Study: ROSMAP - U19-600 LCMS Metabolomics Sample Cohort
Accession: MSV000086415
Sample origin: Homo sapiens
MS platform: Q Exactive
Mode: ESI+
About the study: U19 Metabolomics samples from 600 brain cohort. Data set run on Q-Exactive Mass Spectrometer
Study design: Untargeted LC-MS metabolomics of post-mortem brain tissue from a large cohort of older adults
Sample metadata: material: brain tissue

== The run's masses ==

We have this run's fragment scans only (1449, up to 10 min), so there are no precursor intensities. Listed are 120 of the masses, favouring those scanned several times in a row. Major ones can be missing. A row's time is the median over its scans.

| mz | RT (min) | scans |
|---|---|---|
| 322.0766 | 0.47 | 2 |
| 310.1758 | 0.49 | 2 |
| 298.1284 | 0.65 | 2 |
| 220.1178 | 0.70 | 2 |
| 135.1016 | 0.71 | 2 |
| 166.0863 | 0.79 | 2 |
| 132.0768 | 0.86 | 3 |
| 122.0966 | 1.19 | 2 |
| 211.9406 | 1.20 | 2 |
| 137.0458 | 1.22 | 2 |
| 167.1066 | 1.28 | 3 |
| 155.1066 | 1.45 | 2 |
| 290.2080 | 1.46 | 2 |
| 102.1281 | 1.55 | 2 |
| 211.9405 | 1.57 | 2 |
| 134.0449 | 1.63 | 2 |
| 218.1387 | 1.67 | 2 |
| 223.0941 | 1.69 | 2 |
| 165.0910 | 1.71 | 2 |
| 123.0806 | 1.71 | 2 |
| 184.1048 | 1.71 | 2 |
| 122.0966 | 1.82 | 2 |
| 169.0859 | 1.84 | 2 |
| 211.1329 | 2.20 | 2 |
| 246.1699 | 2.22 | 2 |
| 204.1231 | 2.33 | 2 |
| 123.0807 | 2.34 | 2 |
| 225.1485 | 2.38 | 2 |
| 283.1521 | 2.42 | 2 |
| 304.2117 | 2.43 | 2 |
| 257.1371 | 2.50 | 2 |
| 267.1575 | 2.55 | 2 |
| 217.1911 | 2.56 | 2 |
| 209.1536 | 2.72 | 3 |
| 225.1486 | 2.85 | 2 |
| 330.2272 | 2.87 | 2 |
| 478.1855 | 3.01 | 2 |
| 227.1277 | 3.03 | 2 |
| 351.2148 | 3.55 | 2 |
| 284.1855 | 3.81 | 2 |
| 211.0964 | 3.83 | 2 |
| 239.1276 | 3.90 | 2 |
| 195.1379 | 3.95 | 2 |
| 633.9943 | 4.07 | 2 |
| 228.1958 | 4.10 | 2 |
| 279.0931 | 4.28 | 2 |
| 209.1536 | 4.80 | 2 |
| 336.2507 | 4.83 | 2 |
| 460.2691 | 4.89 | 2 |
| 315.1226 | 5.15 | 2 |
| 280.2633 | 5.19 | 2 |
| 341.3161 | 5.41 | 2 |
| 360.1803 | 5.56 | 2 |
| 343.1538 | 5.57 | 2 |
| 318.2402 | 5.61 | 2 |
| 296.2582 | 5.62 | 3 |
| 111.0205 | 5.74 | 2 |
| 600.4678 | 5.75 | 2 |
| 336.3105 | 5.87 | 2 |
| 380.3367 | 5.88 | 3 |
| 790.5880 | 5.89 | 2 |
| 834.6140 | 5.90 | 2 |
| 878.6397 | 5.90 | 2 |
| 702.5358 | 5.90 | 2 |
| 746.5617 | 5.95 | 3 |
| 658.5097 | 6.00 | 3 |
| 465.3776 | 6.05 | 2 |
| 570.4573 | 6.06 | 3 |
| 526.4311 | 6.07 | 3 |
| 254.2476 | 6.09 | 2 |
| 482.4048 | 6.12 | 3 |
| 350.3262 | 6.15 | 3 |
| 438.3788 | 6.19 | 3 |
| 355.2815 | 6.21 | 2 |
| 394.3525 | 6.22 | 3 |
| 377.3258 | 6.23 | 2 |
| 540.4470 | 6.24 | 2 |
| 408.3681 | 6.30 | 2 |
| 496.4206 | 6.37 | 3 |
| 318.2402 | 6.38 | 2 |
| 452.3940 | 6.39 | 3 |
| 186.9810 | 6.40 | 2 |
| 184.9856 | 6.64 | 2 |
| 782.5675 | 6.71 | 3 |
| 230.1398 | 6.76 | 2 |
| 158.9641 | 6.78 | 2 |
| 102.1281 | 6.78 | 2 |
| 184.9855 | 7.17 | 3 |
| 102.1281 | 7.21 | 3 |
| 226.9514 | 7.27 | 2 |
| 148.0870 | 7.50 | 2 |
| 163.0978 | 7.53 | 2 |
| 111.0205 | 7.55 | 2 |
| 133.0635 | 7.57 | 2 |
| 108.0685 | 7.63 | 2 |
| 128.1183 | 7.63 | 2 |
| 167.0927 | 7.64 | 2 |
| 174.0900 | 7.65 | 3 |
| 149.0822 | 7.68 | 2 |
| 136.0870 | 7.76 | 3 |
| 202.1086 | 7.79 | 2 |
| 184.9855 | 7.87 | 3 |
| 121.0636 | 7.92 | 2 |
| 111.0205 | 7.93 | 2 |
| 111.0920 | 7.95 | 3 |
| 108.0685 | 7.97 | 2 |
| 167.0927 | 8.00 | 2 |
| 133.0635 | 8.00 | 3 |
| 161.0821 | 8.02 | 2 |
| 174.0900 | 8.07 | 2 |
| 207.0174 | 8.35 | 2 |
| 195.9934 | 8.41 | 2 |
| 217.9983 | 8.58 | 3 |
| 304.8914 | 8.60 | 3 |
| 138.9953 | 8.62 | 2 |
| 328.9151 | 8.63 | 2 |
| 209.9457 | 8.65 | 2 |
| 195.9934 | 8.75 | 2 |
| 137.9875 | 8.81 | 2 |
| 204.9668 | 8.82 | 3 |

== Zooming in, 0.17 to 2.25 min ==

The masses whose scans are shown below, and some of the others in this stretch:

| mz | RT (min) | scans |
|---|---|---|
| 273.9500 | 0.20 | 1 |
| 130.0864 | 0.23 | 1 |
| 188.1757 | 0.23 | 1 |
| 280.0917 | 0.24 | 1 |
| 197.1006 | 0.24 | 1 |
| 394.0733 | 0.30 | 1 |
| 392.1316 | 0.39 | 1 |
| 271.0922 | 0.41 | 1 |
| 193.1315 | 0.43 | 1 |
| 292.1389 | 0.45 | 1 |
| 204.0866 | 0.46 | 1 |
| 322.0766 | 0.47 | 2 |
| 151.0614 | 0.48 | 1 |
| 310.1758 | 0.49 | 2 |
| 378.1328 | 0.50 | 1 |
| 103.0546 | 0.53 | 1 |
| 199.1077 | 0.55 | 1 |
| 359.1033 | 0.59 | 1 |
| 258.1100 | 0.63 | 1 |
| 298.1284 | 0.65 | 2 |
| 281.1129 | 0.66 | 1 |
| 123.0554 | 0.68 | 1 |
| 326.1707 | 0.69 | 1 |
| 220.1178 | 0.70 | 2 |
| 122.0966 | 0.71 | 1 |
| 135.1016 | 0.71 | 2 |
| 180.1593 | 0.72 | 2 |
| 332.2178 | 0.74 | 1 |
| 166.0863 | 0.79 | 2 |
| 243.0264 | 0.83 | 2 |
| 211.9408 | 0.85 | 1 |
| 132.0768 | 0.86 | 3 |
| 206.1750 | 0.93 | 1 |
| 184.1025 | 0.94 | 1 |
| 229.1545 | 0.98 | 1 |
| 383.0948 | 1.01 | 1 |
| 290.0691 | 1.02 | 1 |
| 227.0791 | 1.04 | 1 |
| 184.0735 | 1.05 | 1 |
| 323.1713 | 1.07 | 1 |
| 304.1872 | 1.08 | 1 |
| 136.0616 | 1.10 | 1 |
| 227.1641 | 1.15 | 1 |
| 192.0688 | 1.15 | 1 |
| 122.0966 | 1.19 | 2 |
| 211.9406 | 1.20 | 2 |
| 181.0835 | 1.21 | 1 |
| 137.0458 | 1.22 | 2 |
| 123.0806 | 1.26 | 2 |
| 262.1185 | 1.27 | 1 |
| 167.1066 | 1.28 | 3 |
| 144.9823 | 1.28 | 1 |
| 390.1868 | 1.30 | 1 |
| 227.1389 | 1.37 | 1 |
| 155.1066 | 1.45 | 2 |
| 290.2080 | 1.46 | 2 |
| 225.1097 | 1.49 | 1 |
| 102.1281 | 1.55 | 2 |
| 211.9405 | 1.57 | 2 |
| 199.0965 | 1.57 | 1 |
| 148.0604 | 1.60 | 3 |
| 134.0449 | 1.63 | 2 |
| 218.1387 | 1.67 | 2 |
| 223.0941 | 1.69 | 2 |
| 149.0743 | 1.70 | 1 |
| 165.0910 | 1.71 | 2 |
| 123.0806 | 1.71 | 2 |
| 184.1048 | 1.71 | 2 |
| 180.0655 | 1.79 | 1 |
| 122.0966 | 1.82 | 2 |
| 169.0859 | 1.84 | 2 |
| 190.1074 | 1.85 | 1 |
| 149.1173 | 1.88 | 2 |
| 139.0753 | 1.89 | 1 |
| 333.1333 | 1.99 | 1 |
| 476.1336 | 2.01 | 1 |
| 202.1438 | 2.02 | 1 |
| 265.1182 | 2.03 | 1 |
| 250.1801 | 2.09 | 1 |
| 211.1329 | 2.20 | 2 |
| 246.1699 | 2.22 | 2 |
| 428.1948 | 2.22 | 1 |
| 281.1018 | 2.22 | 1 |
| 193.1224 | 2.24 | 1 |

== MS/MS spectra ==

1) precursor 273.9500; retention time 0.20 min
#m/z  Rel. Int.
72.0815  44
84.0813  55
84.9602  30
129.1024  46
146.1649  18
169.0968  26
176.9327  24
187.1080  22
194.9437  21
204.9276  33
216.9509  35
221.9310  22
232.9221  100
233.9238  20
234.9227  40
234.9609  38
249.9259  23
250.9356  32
Reads as inorganic or metal-containing ion. This scan alone may not settle the call. Estimated probability 0.78.

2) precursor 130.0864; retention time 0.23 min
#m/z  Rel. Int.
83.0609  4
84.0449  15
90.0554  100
Ion C6H12NO2+, likely [M+H]+ of C6H11NO2; structure open. Estimated probability 0.87. Class: Carboxylic acids and derivatives.
Ranked candidates for C6H11NO2 [M+H]+: 2-(prop-1-en-2-ylamino)propanoic acid, C=C(C)NC(C)C(=O)O, p=17% | other, p=83%
Fragment ions: 84.0449 = C4H6NO+ (C2H6O lost) | 90.0554 = C3H8NO2+ (C3H4 lost)

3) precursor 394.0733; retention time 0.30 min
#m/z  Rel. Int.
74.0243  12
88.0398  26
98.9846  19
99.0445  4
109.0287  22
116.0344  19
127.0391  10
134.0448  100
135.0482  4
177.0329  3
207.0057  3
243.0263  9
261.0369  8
By mass alone: 127.0391 C6H7O3+, 116.0344 C4H6NO3+, 109.0287 C6H5O2+, 88.0398 C3H6NO2+, 74.0243 C2H4NO2+.

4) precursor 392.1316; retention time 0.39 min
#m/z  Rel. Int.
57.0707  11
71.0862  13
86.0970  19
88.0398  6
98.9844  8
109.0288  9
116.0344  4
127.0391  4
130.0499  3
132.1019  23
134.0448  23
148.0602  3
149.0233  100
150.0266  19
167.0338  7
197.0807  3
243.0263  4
By mass alone: 149.0233 C8H5O3+, 132.1019 C6H14NO2+, 109.0288 C6H5O2+, 88.0398 C3H6NO2+, 86.0970 C5H12N+. Often a marker: 149.0233 (phthalate), 86.0970 (leucine or isoleucine immonium); isomers are possible. Candidate ion formulas, none certain: C14H27KNO9+ 0.20; C17H23NNaO8+ 0.18.

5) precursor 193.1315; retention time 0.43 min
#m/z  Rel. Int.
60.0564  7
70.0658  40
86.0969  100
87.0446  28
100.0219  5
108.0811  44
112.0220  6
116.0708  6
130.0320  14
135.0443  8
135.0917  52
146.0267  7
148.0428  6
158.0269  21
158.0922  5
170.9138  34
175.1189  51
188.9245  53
By mass alone: 135.0917 C8H11N2+, 116.0708 C5H10NO2+, 86.0969 C5H12N+. Often a marker: 86.0969 (leucine or isoleucine immonium); isomers are possible.

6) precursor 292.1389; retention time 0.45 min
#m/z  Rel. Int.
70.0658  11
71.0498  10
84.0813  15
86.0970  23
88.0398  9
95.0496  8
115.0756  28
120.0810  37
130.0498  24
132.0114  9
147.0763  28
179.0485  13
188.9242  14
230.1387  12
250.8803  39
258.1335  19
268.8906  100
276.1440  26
The ion is C12H22NO7+. This scan alone may not settle the call. Much of the strong signal is not assigned to this ion.

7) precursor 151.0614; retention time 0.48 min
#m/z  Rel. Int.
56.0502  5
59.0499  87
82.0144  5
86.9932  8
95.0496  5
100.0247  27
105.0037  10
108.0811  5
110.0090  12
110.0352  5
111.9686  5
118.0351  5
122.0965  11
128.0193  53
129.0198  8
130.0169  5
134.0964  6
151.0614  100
Best ion formula, uncertain: C6H7N4O+. This spectrum alone may not be enough to confirm it.

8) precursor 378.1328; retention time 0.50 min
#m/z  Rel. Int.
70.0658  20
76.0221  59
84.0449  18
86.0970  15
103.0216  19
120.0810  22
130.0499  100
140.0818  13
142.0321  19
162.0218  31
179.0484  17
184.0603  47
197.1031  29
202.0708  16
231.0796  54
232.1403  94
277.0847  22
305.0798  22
By mass alone: 140.0818 C6H10N3O+, 130.0499 C5H8NO3+, 120.0810 C8H10N+, 86.0970 C5H12N+, 84.0449 C4H6NO+. Often a marker: 120.0810 (phenylalanine immonium), 84.0449 (glutamate or glutamine fragment); isomers are possible.

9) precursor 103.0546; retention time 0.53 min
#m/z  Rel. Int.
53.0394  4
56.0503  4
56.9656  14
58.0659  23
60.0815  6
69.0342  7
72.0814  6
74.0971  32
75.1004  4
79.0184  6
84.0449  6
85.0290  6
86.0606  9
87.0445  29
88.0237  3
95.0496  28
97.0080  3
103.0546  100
Best ion formula, uncertain: C8H7+. Possibly formed in the source.

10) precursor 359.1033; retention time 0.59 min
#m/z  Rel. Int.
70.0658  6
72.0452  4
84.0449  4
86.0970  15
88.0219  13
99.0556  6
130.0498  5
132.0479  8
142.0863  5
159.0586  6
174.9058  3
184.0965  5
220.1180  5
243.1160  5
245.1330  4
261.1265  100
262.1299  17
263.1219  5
Tentatively Phosphopantetheine, CC(C)(COP(=O)(O)O)C(O)C(=O)NCCC(=O)NCCS (C11H23N2O7PS, [M+H]+). Estimated probability 0.68. Class: Organic phosphoric acids and derivatives.
Ranked candidates for C11H23N2O7PS [M+H]+: Phosphopantetheine, CC(C)(COP(=O)(O)O)C(O)C(=O)NCCC(=O)NCCS, p=68% | 4'-Phosphopantetheine, CC(C)(COO[PH](=O)O)C(O)C(=O)NCCC(=O)NCCS, p=8% | other, p=24%
Fragment ions: 70.0658 = C4H8N+ | 72.0452 = C3H6NO+ | 86.0970 = C5H12N+ | 88.0219 = C3H6NS+ | 99.0556 = C4H7N2O+ | 130.0498 = C5H8NO3+ | 132.0479 = C5H10NOS+ | 142.0863 = C7H12NO2+ | 159.0586 = C6H11N2OS+ | 184.0965 = C9H14NO3+ | 261.1265 = C11H21N2O3S+ (H3PO4 lost)

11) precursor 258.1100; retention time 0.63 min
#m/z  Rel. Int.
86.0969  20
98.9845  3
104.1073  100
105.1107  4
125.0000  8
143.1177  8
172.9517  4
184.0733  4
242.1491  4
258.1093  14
Candidate ion formulas, none certain: C8H21NO6P+ 0.65. If C8H21NO6P+: peaks explained: 184.0733 C5H15NO4P+, 125.0000 C2H6O4P+, 104.1073 C5H14NO+, 86.0969 C5H12N+. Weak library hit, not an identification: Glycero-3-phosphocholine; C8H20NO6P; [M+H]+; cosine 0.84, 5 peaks.

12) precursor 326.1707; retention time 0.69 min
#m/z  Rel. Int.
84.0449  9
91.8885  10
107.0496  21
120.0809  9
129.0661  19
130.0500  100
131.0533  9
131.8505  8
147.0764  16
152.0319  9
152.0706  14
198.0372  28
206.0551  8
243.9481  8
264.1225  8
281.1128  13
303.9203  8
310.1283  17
Best ion formula, uncertain: C15H24N3O5+. Estimated probability 0.60. Class: Carboxylic acids and derivatives.
Ranked candidates for C15H20N2O5 [M+NH4]+: COc1ccc(CCC(=O)NC(CCC(N)=O)C(=O)O)cc1, p=8% | NC(=O)CCC(NC(=O)CCCc1ccc(O)cc1)C(=O)O (in silico), p=4% | other, p=88%
Fragment ions: 84.0449 = C4H6NO+ | 107.0496 = C7H7O+ | 120.0809 = C8H10N+ | 129.0661 = C5H9N2O2+ | 130.0500 = C5H8NO3+ | 147.0764 = C5H11N2O3+ | 152.0706 = C8H10NO2+

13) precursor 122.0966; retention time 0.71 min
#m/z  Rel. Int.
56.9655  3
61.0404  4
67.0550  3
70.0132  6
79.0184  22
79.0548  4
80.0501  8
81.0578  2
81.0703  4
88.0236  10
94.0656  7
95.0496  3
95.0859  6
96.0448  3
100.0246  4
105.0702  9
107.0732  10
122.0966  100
Best ion formula, uncertain: C8H12N+. This scan alone may not settle the call.

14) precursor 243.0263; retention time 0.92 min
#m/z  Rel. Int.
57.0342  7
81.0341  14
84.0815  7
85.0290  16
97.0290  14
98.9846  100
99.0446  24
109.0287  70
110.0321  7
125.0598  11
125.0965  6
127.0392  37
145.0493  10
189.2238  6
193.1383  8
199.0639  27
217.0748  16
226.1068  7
The ion is C6H12O8P+. Estimated probability 0.93.
Ranked candidates for C6H13O9P [M+H-H2O]+: Glucose 6-phosphate, O=P(O)(O)OCC1OC(O)C(O)C(O)C1O, p=23% | other, p=77%
Fragment ions: 57.0342 = C3H5O+ | 81.0341 = C5H5O+ | 85.0290 = C4H5O2+ | 97.0290 = C5H5O2+ | 98.9846 = H4O4P+ | 99.0446 = C5H7O2+ | 109.0287 = C6H5O2+ | 127.0392 = C6H7O3+ | 145.0493 = C6H9O4+ (H3PO4 lost)

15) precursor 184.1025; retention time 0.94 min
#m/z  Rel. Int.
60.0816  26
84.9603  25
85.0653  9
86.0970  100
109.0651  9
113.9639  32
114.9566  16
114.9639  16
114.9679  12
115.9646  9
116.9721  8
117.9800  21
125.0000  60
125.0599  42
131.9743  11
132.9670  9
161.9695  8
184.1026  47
Unknown.

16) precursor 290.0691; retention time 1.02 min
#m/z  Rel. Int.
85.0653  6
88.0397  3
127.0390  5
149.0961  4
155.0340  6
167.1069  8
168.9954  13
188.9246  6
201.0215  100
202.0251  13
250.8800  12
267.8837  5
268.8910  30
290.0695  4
Best ion formula, uncertain: C11H16NO6S+. Estimated probability 0.72. Class: Carboxylic acids and derivatives.
Fragment ions: 85.0653 = C5H9O+ | 127.0390 = C6H7O3+ | 155.0340 = C7H7O4+ | 167.1069 = C10H15O2+ | 168.9954 = C7H5O3S+ | 201.0215 = C8H9O4S+ (C3H7NO2 lost) | 290.0695 = C11H16NO6S+ (precursor)

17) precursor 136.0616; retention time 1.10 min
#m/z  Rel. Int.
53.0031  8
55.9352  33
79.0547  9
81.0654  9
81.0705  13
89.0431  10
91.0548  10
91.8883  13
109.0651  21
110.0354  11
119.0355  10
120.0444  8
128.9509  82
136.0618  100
Best ion formula, uncertain: C5H6N5+. This scan alone may not settle the call. Much of the strong signal is not assigned to this ion.

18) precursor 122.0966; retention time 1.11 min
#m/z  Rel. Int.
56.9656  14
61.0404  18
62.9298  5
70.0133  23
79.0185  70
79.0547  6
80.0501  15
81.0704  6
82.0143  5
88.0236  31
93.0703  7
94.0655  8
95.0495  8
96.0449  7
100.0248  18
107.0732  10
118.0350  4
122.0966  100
Best ion formula, uncertain: C8H12N+. This scan alone may not settle the call. Much of the strong signal is not assigned to this ion.

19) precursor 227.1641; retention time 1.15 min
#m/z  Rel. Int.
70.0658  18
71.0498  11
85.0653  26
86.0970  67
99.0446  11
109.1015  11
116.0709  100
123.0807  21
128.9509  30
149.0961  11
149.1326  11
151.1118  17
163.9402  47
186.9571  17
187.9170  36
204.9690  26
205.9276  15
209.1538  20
Mass differences fit H2O to 209.1538. By mass alone: 151.1118 C10H15O+, 149.1326 C11H17+, 123.0807 C8H11O+, 109.1015 C8H13+, 99.0446 C5H7O2+, 85.0653 C5H9O+.

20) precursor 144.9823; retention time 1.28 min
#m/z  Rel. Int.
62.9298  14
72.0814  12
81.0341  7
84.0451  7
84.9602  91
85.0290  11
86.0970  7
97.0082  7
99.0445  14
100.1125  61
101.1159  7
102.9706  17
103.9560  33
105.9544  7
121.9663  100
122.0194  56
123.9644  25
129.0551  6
Reads as inorganic or metal-containing ion. Estimated probability 0.80.

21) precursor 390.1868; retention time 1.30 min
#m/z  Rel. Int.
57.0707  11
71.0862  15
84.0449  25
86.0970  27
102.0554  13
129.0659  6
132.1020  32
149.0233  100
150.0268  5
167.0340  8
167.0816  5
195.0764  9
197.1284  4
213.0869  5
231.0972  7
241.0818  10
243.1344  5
[M+H]+ of C16H27N3O8; a weak lead is Glu-Glu-Ile, CCC(C)C(NC(=O)C(CCC(=O)O)NC(=O)C(N)CCC(=O)O)C(=O)O or something close to it. Estimated probability 0.51. Class: Polypeptides.
Fragment ions: 57.0707 = C4H9+ | 71.0862 = C5H11+ | 84.0449 = C4H6NO+ | 86.0970 = C5H12N+ | 102.0554 = C4H8NO2+ | 129.0659 = C5H9N2O2+ | 132.1020 = C6H14NO2+ | 149.0233 = C8H5O3+ | 167.0340 = C8H7O4+ | 167.0816 = C8H11N2O2+ | 195.0764 = C9H11N2O3+ | 213.0869 = C9H13N2O4+ | 231.0972 = C9H15N2O5+ | 241.0818 = C10H13N2O5+ | 243.1344 = C11H19N2O4+

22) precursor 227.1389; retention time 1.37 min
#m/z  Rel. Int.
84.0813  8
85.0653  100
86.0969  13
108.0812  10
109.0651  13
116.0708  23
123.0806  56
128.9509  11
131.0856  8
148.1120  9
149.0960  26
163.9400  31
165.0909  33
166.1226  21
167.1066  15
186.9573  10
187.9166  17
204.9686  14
Best ion formula, uncertain: C11H19N2O3+. Estimated probability 0.65.
Fragment ions: 84.0813 = C5H10N+ | 85.0653 = C5H9O+ | 86.0969 = C5H12N+ | 108.0812 = C7H10N+ | 109.0651 = C7H9O+ | 116.0708 = C5H10NO2+ | 123.0806 = C8H11O+ | 131.0856 = C10H11+ | 148.1120 = C10H14N+ (CH5NO3 lost) | 149.0960 = C10H13O+ (CH6N2O2 lost) | 165.0909 = C10H13O2+ (CH6N2O lost) | 166.1226 = C10H16NO+ (CH3NO2 lost) | 167.1066 = C10H15O2+ (CH4N2O lost)

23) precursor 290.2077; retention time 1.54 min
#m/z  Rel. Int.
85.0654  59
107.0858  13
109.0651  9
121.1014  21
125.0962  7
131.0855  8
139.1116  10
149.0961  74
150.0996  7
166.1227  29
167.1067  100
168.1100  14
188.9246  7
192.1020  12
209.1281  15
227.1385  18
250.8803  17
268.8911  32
By mass alone: 166.1227 C10H16NO+, 139.1116 C9H15O+, 125.0962 C8H13O+, 121.1014 C9H13+, 109.0651 C7H9O+, 107.0858 C8H11+, 85.0654 C5H9O+. Candidate ion formulas, none certain: C13H28N3O4+ 0.16.

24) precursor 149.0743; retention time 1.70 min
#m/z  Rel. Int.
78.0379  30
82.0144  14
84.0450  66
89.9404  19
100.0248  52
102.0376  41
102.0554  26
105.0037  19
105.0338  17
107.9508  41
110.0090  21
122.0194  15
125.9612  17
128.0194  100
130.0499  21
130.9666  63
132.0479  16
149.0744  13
Best ion formula, uncertain: C5H13N2OS+. Much of the strong signal is not assigned to this ion.

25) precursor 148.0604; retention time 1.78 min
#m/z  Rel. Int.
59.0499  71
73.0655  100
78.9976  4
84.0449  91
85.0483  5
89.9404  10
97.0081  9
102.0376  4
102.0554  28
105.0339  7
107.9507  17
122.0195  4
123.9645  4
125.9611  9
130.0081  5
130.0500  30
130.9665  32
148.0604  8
[M+H]+ of C5H9NO4, probably glutamic acid, NC(CCC(=O)O)C(=O)O. Estimated probability 0.89. Class: Carboxylic acids and derivatives.
Ranked candidates for C5H9NO4 [M+H]+: glutamic acid, NC(CCC(=O)O)C(=O)O, p=89% | other, p=11%
Fragment ions: 59.0499 = C3H7O+ (C2H3NO3 lost) | 73.0655 = C4H9O+ (CHNO3 lost) | 84.0449 = C4H6NO+ (CH2O2 + H2O lost) | 102.0554 = C4H8NO2+ (CH2O2 lost) | 130.0500 = C5H8NO3+ (H2O lost) | 148.0604 = C5H10NO4+ (precursor)

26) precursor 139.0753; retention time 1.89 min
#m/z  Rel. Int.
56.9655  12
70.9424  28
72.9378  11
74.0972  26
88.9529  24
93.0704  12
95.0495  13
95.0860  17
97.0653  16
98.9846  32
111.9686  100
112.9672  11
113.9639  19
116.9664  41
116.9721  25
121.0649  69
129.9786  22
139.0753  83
The ion is C8H11O2+. This scan alone may not settle the call. Much of the strong signal is not assigned to this ion.

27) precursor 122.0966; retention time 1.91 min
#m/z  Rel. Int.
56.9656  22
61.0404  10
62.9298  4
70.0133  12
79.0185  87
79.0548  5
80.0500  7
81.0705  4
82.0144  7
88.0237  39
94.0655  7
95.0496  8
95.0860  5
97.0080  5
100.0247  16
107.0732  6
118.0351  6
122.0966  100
Best ion formula, uncertain: C8H12N+. This spectrum alone may not be enough to confirm it. Much of the strong signal is not assigned to this ion.

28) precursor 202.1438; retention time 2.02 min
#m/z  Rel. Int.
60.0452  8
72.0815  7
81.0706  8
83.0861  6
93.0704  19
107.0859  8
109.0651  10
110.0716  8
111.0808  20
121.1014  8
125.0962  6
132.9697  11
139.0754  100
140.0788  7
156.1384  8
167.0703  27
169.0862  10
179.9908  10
Ion C10H20NO3+, likely [M+NH4]+ of C10H16O3; structure open. Estimated probability 0.86.
Fragment ions: 81.0706 = C6H9+ | 83.0861 = C6H11+ | 93.0704 = C7H9+ | 107.0859 = C8H11+ | 109.0651 = C7H9O+ | 111.0808 = C7H11O+ (C3H9NO2 lost) | 121.1014 = C9H13+ | 125.0962 = C8H13O+ (C2H7NO2 lost) | 139.0754 = C8H11O2+ | 156.1384 = C9H18NO+ (CH2O2 lost)

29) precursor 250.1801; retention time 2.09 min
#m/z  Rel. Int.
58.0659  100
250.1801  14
Ion C15H24NO2+, likely [M+H]+ of C15H23NO2; structure open. Estimated probability 0.77.
Ranked candidates for C15H23NO2 [M+H]+: N,O-Desmethyltramadol, CN(C)CC1CCCCC1(O)c1cccc(O)c1, p=34% | other, p=66%
Fragment ions: 58.0659 = C3H8N+ | 250.1801 = C15H24NO2+ (precursor)

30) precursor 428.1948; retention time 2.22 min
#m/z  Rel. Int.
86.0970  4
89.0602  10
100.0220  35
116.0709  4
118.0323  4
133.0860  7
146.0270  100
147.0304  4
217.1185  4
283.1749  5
Ion C17H34NO9S+, likely [M+H]+ of C17H33NO9S; structure open. Estimated probability 0.85.
Ranked candidates for C17H33NO9S [M+H]+: O=C(O)C1CSC(COCCOCCOCCOCCOCCOCCO)N1 (in silico), p=22% | other, p=78%
Fragment ions: 86.0970 = C5H12N+ | 89.0602 = C4H9O2+ | 100.0220 = C4H6NS+ | 116.0709 = C5H10NO2+ | 133.0860 = C6H13O3+ | 146.0270 = C5H8NO2S+ | 283.1749 = C12H27O7+

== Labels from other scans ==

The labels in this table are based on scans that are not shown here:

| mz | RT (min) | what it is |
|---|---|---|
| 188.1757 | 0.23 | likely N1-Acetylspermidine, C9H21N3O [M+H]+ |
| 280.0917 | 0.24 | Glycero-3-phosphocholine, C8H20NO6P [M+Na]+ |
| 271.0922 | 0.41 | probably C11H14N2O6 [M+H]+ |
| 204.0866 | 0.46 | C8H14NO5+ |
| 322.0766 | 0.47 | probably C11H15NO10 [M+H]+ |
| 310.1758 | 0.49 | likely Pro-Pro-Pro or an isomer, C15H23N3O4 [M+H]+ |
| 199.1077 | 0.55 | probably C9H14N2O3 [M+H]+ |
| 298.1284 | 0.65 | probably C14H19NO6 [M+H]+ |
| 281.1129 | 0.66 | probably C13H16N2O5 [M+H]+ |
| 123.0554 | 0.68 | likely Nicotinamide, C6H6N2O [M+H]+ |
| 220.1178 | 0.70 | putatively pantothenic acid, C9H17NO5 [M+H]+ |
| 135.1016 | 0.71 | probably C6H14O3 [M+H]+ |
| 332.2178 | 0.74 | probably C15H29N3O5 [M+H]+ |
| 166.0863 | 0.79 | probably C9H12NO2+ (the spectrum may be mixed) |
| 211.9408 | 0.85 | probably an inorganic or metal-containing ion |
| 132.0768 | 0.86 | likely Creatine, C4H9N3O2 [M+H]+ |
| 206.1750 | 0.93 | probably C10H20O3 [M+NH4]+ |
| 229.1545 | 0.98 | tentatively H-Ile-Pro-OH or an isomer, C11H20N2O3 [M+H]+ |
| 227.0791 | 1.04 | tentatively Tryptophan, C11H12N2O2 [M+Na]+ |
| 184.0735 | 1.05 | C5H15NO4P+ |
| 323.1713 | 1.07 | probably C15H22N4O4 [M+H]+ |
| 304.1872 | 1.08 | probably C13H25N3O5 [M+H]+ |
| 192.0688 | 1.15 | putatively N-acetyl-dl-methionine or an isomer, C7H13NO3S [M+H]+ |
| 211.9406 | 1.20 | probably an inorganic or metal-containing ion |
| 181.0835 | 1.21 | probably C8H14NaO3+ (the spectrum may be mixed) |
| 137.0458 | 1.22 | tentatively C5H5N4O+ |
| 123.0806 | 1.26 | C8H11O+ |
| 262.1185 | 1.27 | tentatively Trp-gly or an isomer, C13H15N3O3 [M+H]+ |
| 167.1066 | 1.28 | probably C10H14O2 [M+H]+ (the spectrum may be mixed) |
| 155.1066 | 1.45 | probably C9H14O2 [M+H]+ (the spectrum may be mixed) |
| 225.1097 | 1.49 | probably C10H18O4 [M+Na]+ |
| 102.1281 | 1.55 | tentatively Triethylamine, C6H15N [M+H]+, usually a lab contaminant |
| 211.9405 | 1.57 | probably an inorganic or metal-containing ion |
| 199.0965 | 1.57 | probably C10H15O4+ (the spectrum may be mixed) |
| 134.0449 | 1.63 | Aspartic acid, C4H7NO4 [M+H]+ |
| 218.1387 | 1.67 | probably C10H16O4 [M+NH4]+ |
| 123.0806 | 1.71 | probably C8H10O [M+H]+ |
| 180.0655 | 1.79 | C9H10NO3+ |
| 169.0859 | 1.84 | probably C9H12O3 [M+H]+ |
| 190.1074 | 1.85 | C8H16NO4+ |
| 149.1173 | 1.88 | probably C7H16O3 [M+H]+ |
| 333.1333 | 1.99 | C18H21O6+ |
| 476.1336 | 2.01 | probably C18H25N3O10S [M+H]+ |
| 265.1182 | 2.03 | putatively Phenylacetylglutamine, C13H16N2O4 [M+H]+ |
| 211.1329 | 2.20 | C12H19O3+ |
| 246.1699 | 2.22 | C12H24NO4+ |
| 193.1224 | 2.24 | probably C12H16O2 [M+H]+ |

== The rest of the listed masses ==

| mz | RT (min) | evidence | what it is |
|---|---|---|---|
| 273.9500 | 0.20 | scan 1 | probably an inorganic or metal-containing ion |
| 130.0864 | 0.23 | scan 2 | probably C6H11NO2 [M+H]+ |
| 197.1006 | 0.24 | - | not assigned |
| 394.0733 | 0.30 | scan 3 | not assigned |
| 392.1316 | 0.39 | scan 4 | not assigned |
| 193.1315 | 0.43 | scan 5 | not assigned |
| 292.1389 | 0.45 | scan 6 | probably C12H22NO7+ (the spectrum may be mixed) |
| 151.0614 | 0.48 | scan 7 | tentatively C6H7N4O+ |
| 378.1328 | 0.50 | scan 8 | not assigned |
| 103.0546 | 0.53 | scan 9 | tentatively C8H7+ |
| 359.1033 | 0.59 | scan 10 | tentatively Phosphopantetheine, C11H23N2O7PS [M+H]+ |
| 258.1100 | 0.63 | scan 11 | not assigned |
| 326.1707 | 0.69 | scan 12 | tentatively C15H24N3O5+ |
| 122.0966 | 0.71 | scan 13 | tentatively C8H12N+ |
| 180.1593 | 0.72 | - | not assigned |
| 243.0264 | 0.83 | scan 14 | C6H12O8P+ |
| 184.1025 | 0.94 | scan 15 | not assigned |
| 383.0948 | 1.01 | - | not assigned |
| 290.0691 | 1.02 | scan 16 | tentatively C11H16NO6S+ |
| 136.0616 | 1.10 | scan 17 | tentatively C5H6N5+ (the spectrum may be mixed) |
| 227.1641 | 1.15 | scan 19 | not assigned |
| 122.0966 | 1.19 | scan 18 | tentatively C8H12N+ (the spectrum may be mixed) |
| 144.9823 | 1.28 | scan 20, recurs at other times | probably an inorganic or metal-containing ion (perhaps background, or a peak's tail) |
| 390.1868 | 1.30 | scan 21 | tentatively Glu-Glu-Ile or an isomer, C16H27N3O8 [M+H]+ |
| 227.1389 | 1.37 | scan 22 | tentatively C11H19N2O3+ |
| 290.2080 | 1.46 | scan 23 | not assigned |
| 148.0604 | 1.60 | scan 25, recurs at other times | likely glutamic acid, C5H9NO4 [M+H]+ (perhaps background, or a peak's tail) |
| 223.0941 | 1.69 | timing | probably [M+Na]+ of the molecule that gives 218.1387 (C10H16O4) |
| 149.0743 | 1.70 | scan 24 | tentatively C5H13N2OS+ (the spectrum may be mixed) |
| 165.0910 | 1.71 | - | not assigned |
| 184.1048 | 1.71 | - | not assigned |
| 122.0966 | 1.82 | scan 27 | tentatively C8H12N+ (the spectrum may be mixed) |
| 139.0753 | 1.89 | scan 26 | probably C8H11O2+ (the spectrum may be mixed) |
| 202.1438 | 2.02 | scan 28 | probably C10H16O3 [M+NH4]+ |
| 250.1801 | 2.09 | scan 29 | probably C15H23NO2 [M+H]+ |
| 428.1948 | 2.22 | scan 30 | probably C17H33NO9S [M+H]+ |
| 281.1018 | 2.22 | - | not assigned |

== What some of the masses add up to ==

- At 1.67 min, 2 masses probably come from one molecule, C10H16O4: 218.1387 [M+NH4]+ and 223.0941 [M+Na]+.